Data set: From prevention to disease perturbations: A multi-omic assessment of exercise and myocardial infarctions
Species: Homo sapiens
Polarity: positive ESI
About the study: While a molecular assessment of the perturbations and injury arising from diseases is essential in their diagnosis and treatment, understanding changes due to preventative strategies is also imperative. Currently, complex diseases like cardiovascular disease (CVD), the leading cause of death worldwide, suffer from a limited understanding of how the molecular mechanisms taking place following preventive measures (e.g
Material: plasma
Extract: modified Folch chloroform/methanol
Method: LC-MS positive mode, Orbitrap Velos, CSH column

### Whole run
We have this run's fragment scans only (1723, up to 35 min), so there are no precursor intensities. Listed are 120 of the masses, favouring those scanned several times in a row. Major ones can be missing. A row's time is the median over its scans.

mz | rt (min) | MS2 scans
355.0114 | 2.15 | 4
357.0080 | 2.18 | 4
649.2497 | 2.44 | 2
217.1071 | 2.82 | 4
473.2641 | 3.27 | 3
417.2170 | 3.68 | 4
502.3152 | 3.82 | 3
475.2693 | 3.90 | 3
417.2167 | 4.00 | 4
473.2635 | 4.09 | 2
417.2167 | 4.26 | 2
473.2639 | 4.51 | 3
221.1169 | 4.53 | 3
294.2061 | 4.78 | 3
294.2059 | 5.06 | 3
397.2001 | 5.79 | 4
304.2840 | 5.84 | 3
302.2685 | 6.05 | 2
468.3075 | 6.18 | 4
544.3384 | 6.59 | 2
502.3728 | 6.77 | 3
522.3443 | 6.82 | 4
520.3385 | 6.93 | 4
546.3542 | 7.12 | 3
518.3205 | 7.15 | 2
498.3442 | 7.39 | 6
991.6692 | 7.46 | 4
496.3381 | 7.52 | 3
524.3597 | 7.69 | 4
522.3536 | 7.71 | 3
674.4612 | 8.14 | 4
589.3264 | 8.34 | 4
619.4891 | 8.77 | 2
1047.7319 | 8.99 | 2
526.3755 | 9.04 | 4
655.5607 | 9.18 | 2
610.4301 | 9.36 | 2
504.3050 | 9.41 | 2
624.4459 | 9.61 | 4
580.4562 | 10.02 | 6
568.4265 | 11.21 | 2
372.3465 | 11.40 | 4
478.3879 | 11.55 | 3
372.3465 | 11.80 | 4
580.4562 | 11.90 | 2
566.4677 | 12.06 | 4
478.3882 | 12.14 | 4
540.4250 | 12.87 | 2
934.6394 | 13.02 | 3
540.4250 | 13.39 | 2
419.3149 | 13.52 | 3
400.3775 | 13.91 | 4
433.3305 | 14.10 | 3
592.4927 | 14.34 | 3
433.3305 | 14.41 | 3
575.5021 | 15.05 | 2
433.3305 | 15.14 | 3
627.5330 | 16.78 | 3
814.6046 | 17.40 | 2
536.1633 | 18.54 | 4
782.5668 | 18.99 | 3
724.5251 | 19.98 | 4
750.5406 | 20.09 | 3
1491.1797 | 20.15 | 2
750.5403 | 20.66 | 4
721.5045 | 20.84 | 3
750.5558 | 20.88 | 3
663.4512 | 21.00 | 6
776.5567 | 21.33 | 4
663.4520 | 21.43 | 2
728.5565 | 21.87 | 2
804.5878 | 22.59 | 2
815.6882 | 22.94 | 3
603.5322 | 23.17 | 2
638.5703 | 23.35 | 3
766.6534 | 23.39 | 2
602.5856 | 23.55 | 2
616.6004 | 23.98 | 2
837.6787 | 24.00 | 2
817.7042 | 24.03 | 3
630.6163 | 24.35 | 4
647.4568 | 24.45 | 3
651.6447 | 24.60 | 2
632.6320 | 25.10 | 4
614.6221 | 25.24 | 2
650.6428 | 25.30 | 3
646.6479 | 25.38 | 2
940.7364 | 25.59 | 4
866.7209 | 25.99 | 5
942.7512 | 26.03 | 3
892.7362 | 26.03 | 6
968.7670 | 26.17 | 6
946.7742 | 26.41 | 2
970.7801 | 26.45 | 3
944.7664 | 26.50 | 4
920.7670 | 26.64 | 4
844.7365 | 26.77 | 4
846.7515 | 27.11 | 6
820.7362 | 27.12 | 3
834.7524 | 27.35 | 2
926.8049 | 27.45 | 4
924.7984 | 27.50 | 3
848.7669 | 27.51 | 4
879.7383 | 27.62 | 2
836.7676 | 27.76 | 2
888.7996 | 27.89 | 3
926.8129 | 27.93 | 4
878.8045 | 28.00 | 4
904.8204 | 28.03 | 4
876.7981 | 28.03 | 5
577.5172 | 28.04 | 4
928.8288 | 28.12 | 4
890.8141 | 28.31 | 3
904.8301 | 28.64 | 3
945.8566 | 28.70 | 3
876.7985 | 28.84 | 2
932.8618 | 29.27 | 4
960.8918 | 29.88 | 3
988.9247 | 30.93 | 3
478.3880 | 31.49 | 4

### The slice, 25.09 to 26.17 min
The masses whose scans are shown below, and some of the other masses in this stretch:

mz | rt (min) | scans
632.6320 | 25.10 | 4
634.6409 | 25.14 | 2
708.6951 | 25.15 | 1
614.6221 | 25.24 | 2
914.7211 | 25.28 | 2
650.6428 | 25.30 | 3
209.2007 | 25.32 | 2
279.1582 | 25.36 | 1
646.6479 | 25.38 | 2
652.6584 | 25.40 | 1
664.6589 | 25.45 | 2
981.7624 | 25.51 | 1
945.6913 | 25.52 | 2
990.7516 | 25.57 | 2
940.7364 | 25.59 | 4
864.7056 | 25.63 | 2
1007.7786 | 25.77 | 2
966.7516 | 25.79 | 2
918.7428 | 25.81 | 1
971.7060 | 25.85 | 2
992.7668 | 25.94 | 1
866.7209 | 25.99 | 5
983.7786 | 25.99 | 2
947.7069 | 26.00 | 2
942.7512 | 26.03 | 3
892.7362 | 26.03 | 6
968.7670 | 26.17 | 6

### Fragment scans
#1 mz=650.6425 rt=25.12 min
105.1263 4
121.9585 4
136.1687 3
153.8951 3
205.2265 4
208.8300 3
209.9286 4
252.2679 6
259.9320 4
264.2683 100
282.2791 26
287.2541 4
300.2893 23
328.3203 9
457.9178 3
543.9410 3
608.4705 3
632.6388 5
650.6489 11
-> [M+H]+ of Cer 18:1;O2/24:0, C42H83NO3 (rule-based lipid annotation).
Assigned peaks: 650.6489 = precursor | 328.3203 = C20H42NO2+ | 300.2893 = C18H38NO2+ | 282.2791 = C18H36NO+ | 264.2683 = C18H34N+ | 252.2679 = C17H34N+

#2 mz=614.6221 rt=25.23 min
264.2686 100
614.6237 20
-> Likely the lipid Cer 42:1;O2 (C42H83NO3, [M+H-2H2O]+). (p = 0.88).
Assigned peaks: 614.6237 = precursor | 264.2686 = C18H34N+

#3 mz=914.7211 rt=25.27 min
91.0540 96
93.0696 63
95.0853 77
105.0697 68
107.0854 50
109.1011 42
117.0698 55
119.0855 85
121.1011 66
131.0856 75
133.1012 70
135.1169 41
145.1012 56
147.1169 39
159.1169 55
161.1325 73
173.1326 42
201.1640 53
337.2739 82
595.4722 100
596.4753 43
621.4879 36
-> Lipid: TG 56:11 (C59H92O6, [M+NH4]+).
Assigned peaks: 621.4879 = C41H65O4+ | 595.4722 = C39H63O4+ | 337.2739 = C21H37O3+ | 201.1640 = C15H21+ | 173.1326 = C13H17+ | 161.1325 = C12H17+ | 159.1169 = C12H15+ | 147.1169 = C11H15+ | 145.1012 = C11H13+ | 135.1169 = C10H15+ | 133.1012 = C10H13+ | 131.0856 = C10H11+ | 121.1011 = C9H13+ | 119.0855 = C9H11+ | 117.0698 = C9H9+ | 109.1011 = C8H13+ | 107.0854 = C8H11+ | 105.0697 = C8H9+ | 95.0853 = C7H11+ | 93.0696 = C7H9+ | 91.0540 = C7H7+

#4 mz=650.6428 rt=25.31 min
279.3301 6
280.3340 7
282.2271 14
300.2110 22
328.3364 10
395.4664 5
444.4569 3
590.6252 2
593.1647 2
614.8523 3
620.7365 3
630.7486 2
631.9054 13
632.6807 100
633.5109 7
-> Ion formula probably C42H84NO3+. Much of the strong signal is not assigned to this ion.

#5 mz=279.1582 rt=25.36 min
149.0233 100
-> Ion C16H23O4+, likely [M+H]+ of C16H22O4; structure open. (p = 0.91). Likely class: Benzene and substituted derivatives.
Assigned peaks: 149.0233 = C8H5O3+ loss of C8H18O
Candidates for C16H22O4 [M+H]+, with the chance of each: 0.27 Diisobutyl phthalate, CC(C)COC(=O)c1ccccc1C(=O)OCC(C)C | 0.06 Dibutyl phthalate, CCCCOC(=O)c1ccccc1C(=O)OCCCC | 0.05 Octyl hydrogen phthalate, CCCCCCCCOC(=O)c1ccccc1C(=O)O | 0.62 something else

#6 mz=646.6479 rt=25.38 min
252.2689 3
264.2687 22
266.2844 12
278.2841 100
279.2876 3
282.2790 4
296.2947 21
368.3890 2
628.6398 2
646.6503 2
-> Ion formula C43H84NO2+; adduct and structure open. (p = 0.99).
Assigned peaks: 646.6503 = precursor | 296.2947 = C19H38NO+ | 282.2790 = C18H36NO+ | 278.2841 = C19H36N+ | 266.2844 = C18H36N+ | 264.2687 = C18H34N+

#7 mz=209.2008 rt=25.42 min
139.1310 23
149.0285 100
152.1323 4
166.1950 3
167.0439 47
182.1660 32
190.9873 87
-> Ion formula C13H25N2+; adduct and structure open. A better scan would help confirm this. Much of the strong signal is not assigned to this ion.

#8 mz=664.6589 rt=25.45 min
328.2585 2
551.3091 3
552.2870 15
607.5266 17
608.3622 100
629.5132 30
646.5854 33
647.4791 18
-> Ion formula probably C43H86NO3+. A better scan would help confirm this. Much of the strong signal is not assigned to this ion.

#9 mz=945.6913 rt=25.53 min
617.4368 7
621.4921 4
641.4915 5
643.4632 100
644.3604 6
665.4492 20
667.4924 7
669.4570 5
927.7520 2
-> Ion formula probably C61H94NaO6+. A better scan would help confirm this.

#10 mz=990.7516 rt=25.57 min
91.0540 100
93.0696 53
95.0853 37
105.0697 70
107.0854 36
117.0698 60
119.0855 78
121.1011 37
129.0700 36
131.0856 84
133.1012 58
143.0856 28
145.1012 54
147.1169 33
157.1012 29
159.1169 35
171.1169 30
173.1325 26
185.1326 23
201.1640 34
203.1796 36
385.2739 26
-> Ion C65H100NO6+, likely [M+NH4]+ of C65H96O6; structure open. (p = 0.99). Likely class: Glycerolipids.
Assigned peaks: 385.2739 = C25H37O3+ | 203.1796 = C15H23+ | 201.1640 = C15H21+ | 185.1326 = C14H17+ | 173.1325 = C13H17+ | 171.1169 = C13H15+ | 159.1169 = C12H15+ | 157.1012 = C12H13+ | 147.1169 = C11H15+ | 145.1012 = C11H13+ | 143.0856 = C11H11+ | 133.1012 = C10H13+ | 131.0856 = C10H11+ | 129.0700 = C10H9+ | 121.1011 = C9H13+ | 119.0855 = C9H11+ | 117.0698 = C9H9+ | 107.0854 = C8H11+ | 105.0697 = C8H9+ | 95.0853 = C7H11+ | 93.0696 = C7H9+ | 91.0540 = C7H7+

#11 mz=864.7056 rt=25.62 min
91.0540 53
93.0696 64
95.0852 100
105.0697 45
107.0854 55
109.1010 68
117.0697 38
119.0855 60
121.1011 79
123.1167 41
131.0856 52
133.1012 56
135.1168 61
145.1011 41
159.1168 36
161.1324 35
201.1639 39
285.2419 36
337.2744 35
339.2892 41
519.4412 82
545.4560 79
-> Level 3: TG 52:8 | C55H90O6 | [M+NH4]+. Sum composition; the individual chains are not resolved.
Assigned peaks: 545.4560 = C35H61O4+ | 519.4412 = C33H59O4+ | 339.2892 = C21H39O3+ | 337.2744 = C21H37O3+ | 285.2419 = C17H33O3+ | 201.1639 = C15H21+ | 161.1324 = C12H17+ | 159.1168 = C12H15+ | 145.1011 = C11H13+ | 135.1168 = C10H15+ | 133.1012 = C10H13+ | 131.0856 = C10H11+ | 123.1167 = C9H15+ | 121.1011 = C9H13+ | 119.0855 = C9H11+ | 117.0697 = C9H9+ | 109.1010 = C8H13+ | 107.0854 = C8H11+ | 105.0697 = C8H9+ | 95.0852 = C7H11+ | 93.0696 = C7H9+ | 91.0540 = C7H7+

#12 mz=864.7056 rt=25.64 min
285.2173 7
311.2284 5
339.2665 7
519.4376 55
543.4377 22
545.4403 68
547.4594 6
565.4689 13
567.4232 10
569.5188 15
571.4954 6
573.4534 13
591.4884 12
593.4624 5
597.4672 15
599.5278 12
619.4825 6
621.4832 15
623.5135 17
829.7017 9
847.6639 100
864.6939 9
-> [M+NH4]+ of TG 52:8, C55H90O6 (rule-based lipid annotation). Sum composition; the individual chains are not resolved.
Assigned peaks: 623.5135 = C37H69NO6+• | 599.5278 = C39H69NO3+• | 573.4534 = C39H59NO2+• | 565.4689 = C34H63NO5+• | 339.2665 = C24H35O+

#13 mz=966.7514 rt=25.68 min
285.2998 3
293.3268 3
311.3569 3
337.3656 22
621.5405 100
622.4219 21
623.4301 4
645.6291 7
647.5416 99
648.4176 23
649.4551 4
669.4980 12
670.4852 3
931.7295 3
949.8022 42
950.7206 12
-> Ion formula probably C63H100NO6+. (p = 0.76).
Assigned peaks: 950.7206 = C62H96NO6+ loss of CH4 | 669.4980 = C41H67NO6+• | 623.4301 = C39H59O6+ | 622.4219 = C39H58O6+• | 621.5405 = C46H69+

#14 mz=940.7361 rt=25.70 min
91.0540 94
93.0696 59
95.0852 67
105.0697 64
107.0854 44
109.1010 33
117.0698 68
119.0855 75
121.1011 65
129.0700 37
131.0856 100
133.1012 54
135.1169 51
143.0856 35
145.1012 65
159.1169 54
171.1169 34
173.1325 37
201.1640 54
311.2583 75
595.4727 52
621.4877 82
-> Level 3: TG 58:12 | C61H94O6 | [M+NH4]+.
Assigned peaks: 621.4877 = C41H65O4+ | 595.4727 = C39H63O4+ | 311.2583 = C19H35O3+ | 201.1640 = C15H21+ | 173.1325 = C13H17+ | 171.1169 = C13H15+ | 159.1169 = C12H15+ | 145.1012 = C11H13+ | 143.0856 = C11H11+ | 135.1169 = C10H15+ | 133.1012 = C10H13+ | 131.0856 = C10H11+ | 129.0700 = C10H9+ | 121.1011 = C9H13+ | 119.0855 = C9H11+ | 117.0698 = C9H9+ | 109.1010 = C8H13+ | 107.0854 = C8H11+ | 105.0697 = C8H9+ | 95.0852 = C7H11+ | 93.0696 = C7H9+ | 91.0540 = C7H7+

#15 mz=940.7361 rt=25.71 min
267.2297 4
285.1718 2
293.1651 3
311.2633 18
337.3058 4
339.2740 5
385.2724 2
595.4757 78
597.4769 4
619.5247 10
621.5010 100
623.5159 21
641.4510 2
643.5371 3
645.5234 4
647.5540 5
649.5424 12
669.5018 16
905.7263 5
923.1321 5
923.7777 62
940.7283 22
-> Ion formula C61H98NO6+; adduct and structure open. (p = 0.97). Likely class: Glycerolipids.
Assigned peaks: 940.7283 = precursor | 649.5424 = C43H71NO3+• | 647.5540 = C48H71+ | 645.5234 = C44H69O3+ | 623.5159 = C45H67O+ | 621.5010 = C45H65O+ | 619.5247 = C46H67+ | 595.4757 = C42H61NO+•

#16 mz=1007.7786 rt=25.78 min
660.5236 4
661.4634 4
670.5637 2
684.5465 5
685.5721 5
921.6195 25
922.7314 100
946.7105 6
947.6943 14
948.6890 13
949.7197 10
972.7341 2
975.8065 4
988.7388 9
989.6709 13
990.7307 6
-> Ion formula probably C65H103N2O6+. This ion alone may not settle the call. (p = 0.56).
Assigned peaks: 685.5721 = C51H73+

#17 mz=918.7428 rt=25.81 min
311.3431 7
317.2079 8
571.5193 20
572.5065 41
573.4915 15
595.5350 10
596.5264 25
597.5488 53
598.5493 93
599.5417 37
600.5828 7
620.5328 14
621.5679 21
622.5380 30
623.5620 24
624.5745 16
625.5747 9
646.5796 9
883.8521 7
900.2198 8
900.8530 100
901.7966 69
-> Ion formula probably C59H98NO6+. What was isolated is the M+2 isotope of that ion. (p = 0.64)

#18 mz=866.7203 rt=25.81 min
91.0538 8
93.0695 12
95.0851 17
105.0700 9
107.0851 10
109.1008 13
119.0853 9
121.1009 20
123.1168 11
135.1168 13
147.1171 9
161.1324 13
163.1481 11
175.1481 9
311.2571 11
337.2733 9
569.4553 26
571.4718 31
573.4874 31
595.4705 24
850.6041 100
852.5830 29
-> [M+NH4]+ of TG 52:7, C55H92O6 (rule-based lipid annotation).
Assigned peaks: 595.4705 = C39H63O4+ | 573.4874 = C37H65O4+ | 571.4718 = C37H63O4+ | 569.4553 = C37H61O4+ | 337.2733 = C21H37O3+ | 311.2571 = C19H35O3+ | 175.1481 = C13H19+ | 163.1481 = C12H19+ | 161.1324 = C12H17+ | 147.1171 = C11H15+ | 135.1168 = C10H15+ | 123.1168 = C9H15+ | 121.1009 = C9H13+ | 119.0853 = C9H11+ | 109.1008 = C8H13+ | 107.0851 = C8H11+ | 105.0700 = C8H9+ | 95.0851 = C7H11+ | 93.0695 = C7H9+ | 91.0538 = C7H7+

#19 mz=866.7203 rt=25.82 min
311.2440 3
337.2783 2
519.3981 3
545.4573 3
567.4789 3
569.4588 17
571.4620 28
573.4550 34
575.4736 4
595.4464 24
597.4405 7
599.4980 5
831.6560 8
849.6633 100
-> Ion formula probably C55H96NO6+. Much of the strong signal is not assigned to this ion.

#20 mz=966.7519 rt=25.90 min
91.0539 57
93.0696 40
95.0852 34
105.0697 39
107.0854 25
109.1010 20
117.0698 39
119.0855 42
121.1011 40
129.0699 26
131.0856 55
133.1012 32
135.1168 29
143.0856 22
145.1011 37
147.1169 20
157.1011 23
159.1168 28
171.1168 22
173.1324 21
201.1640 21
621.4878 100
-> Level 3: TG 60:13 | C63H96O6 | [M+NH4]+.
Assigned peaks: 621.4878 = C41H65O4+ | 201.1640 = C15H21+ | 173.1324 = C13H17+ | 171.1168 = C13H15+ | 159.1168 = C12H15+ | 157.1011 = C12H13+ | 147.1169 = C11H15+ | 145.1011 = C11H13+ | 143.0856 = C11H11+ | 135.1168 = C10H15+ | 133.1012 = C10H13+ | 131.0856 = C10H11+ | 129.0699 = C10H9+ | 121.1011 = C9H13+ | 119.0855 = C9H11+ | 117.0698 = C9H9+ | 109.1010 = C8H13+ | 107.0854 = C8H11+ | 105.0697 = C8H9+ | 95.0852 = C7H11+ | 93.0696 = C7H9+ | 91.0539 = C7H7+

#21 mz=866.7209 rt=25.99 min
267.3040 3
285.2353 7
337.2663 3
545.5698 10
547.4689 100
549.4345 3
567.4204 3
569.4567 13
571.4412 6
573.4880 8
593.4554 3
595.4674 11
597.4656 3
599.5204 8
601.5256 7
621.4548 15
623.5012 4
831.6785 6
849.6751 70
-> Level 3: TG 52:7 | C55H92O6 | [M+NH4]+. Only the total of carbons and double bonds is known.
Assigned peaks: 623.5012 = C41H67O4+ | 573.4880 = C37H65O4+ | 569.4567 = C37H61O4+

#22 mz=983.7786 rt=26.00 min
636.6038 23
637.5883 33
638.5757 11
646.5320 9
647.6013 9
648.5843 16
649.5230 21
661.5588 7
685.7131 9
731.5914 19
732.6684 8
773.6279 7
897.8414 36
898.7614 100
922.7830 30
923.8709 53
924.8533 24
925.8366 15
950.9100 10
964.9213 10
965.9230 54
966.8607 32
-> Ion formula probably C63H103N2O6+. This ion alone may not settle the call.

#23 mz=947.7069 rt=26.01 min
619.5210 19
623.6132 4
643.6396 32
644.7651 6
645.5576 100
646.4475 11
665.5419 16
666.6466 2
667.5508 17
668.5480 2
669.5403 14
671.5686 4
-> Ion C61H96NaO6+, likely [M+Na]+ of C61H96O6; structure open. (p = 0.85). Likely class: Glycerolipids. A better scan would help confirm this.
Assigned peaks: 669.5403 = C41H74NaO5+ | 643.6396 = C44H83O2+

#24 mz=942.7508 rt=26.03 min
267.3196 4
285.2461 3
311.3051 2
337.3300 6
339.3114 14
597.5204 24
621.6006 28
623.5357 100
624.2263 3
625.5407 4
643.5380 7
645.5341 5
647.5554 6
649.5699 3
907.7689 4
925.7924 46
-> Elutes with scan 23, and the two masses fit one molecule, C61H96O6, as [M+Na]+ there and [M+NH4]+ here. The ion is then C61H100NO6+.

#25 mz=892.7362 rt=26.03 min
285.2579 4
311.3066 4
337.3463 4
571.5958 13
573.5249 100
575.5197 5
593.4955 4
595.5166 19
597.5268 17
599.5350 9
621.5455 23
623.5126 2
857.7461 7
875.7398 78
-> Ion formula probably C57H98NO6+.
Assigned peaks: 621.5455 = C39H73O5+ | 597.5268 = C43H67N+• | 575.5197 = C41H67O+ | 573.5249 = C38H69O3+

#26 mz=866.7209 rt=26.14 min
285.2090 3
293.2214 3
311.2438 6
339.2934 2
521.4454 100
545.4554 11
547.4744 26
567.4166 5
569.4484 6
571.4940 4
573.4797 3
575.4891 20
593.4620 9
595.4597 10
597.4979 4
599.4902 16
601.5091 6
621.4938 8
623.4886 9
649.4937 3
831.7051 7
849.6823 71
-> Ion formula C55H96NO6+; adduct and structure open. (p = 0.91). Likely class: Glycerolipids.
Assigned peaks: 599.4902 = C38H65NO4+• | 575.4891 = C36H65NO4+• | 571.4940 = C34H67O6+ | 547.4744 = C38H61NO+• | 545.4554 = C35H61O4+ | 521.4454 = C32H59NO4+•

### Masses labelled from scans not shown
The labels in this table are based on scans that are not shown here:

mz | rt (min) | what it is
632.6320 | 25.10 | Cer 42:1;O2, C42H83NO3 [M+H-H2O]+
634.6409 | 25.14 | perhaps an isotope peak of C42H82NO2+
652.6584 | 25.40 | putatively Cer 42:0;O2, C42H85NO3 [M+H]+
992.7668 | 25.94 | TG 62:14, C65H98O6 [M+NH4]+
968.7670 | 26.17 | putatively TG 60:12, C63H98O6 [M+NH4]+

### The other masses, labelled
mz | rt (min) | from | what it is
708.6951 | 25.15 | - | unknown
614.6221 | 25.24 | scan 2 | likely Cer 42:1;O2, C42H83NO3 [M+H-2H2O]+
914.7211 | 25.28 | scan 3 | TG 56:11, C59H92O6 [M+NH4]+
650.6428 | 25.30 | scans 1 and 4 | Cer 18:1;O2/24:0, C42H83NO3 [M+H]+
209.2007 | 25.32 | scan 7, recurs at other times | probably C13H25N2+ (the spectrum may be mixed) (perhaps background, or a peak's tail)
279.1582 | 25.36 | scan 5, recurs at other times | probably C16H22O4 [M+H]+ (perhaps background, or a peak's tail)
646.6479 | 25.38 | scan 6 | C43H84NO2+
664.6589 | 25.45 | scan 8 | tentatively C43H86NO3+ (the spectrum may be mixed)
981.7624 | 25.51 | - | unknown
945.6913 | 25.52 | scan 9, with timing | probably [M+Na]+ of the molecule that gives 940.7364 (TG 58:12)
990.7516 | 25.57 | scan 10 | probably C65H96O6 [M+NH4]+
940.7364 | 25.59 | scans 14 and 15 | TG 58:12, C61H94O6 [M+NH4]+
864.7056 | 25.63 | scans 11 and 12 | TG 52:8, C55H90O6 [M+NH4]+
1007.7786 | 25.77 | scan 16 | tentatively C65H103N2O6+
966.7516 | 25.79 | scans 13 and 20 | TG 60:13, C63H96O6 [M+NH4]+
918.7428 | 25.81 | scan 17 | perhaps an isotope peak of C59H98NO6+
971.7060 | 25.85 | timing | probably [M+Na]+ of the molecule that gives 966.7516 (TG 60:13)
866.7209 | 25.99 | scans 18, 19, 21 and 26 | TG 52:7, C55H92O6 [M+NH4]+
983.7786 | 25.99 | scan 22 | tentatively C63H103N2O6+
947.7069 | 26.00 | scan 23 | probably C61H96O6 [M+Na]+
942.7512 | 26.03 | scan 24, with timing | probably [M+NH4]+ of the molecule that gives 947.7069 (C61H96O6)
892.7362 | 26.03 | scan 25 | tentatively C57H98NO6+

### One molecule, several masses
- At 25.59 min, 2 masses probably come from one molecule, TG 58:12 (C61H94O6): 940.7364 [M+NH4]+ and 945.6913 [M+Na]+.
- At 25.79 min, 2 masses probably come from one molecule, TG 60:13 (C63H96O6): 966.7516 [M+NH4]+ and 971.7060 [M+Na]+.
- At 26.00 min, 2 masses probably come from one molecule, C61H96O6: 947.7069 [M+Na]+ and 942.7512 [M+NH4]+.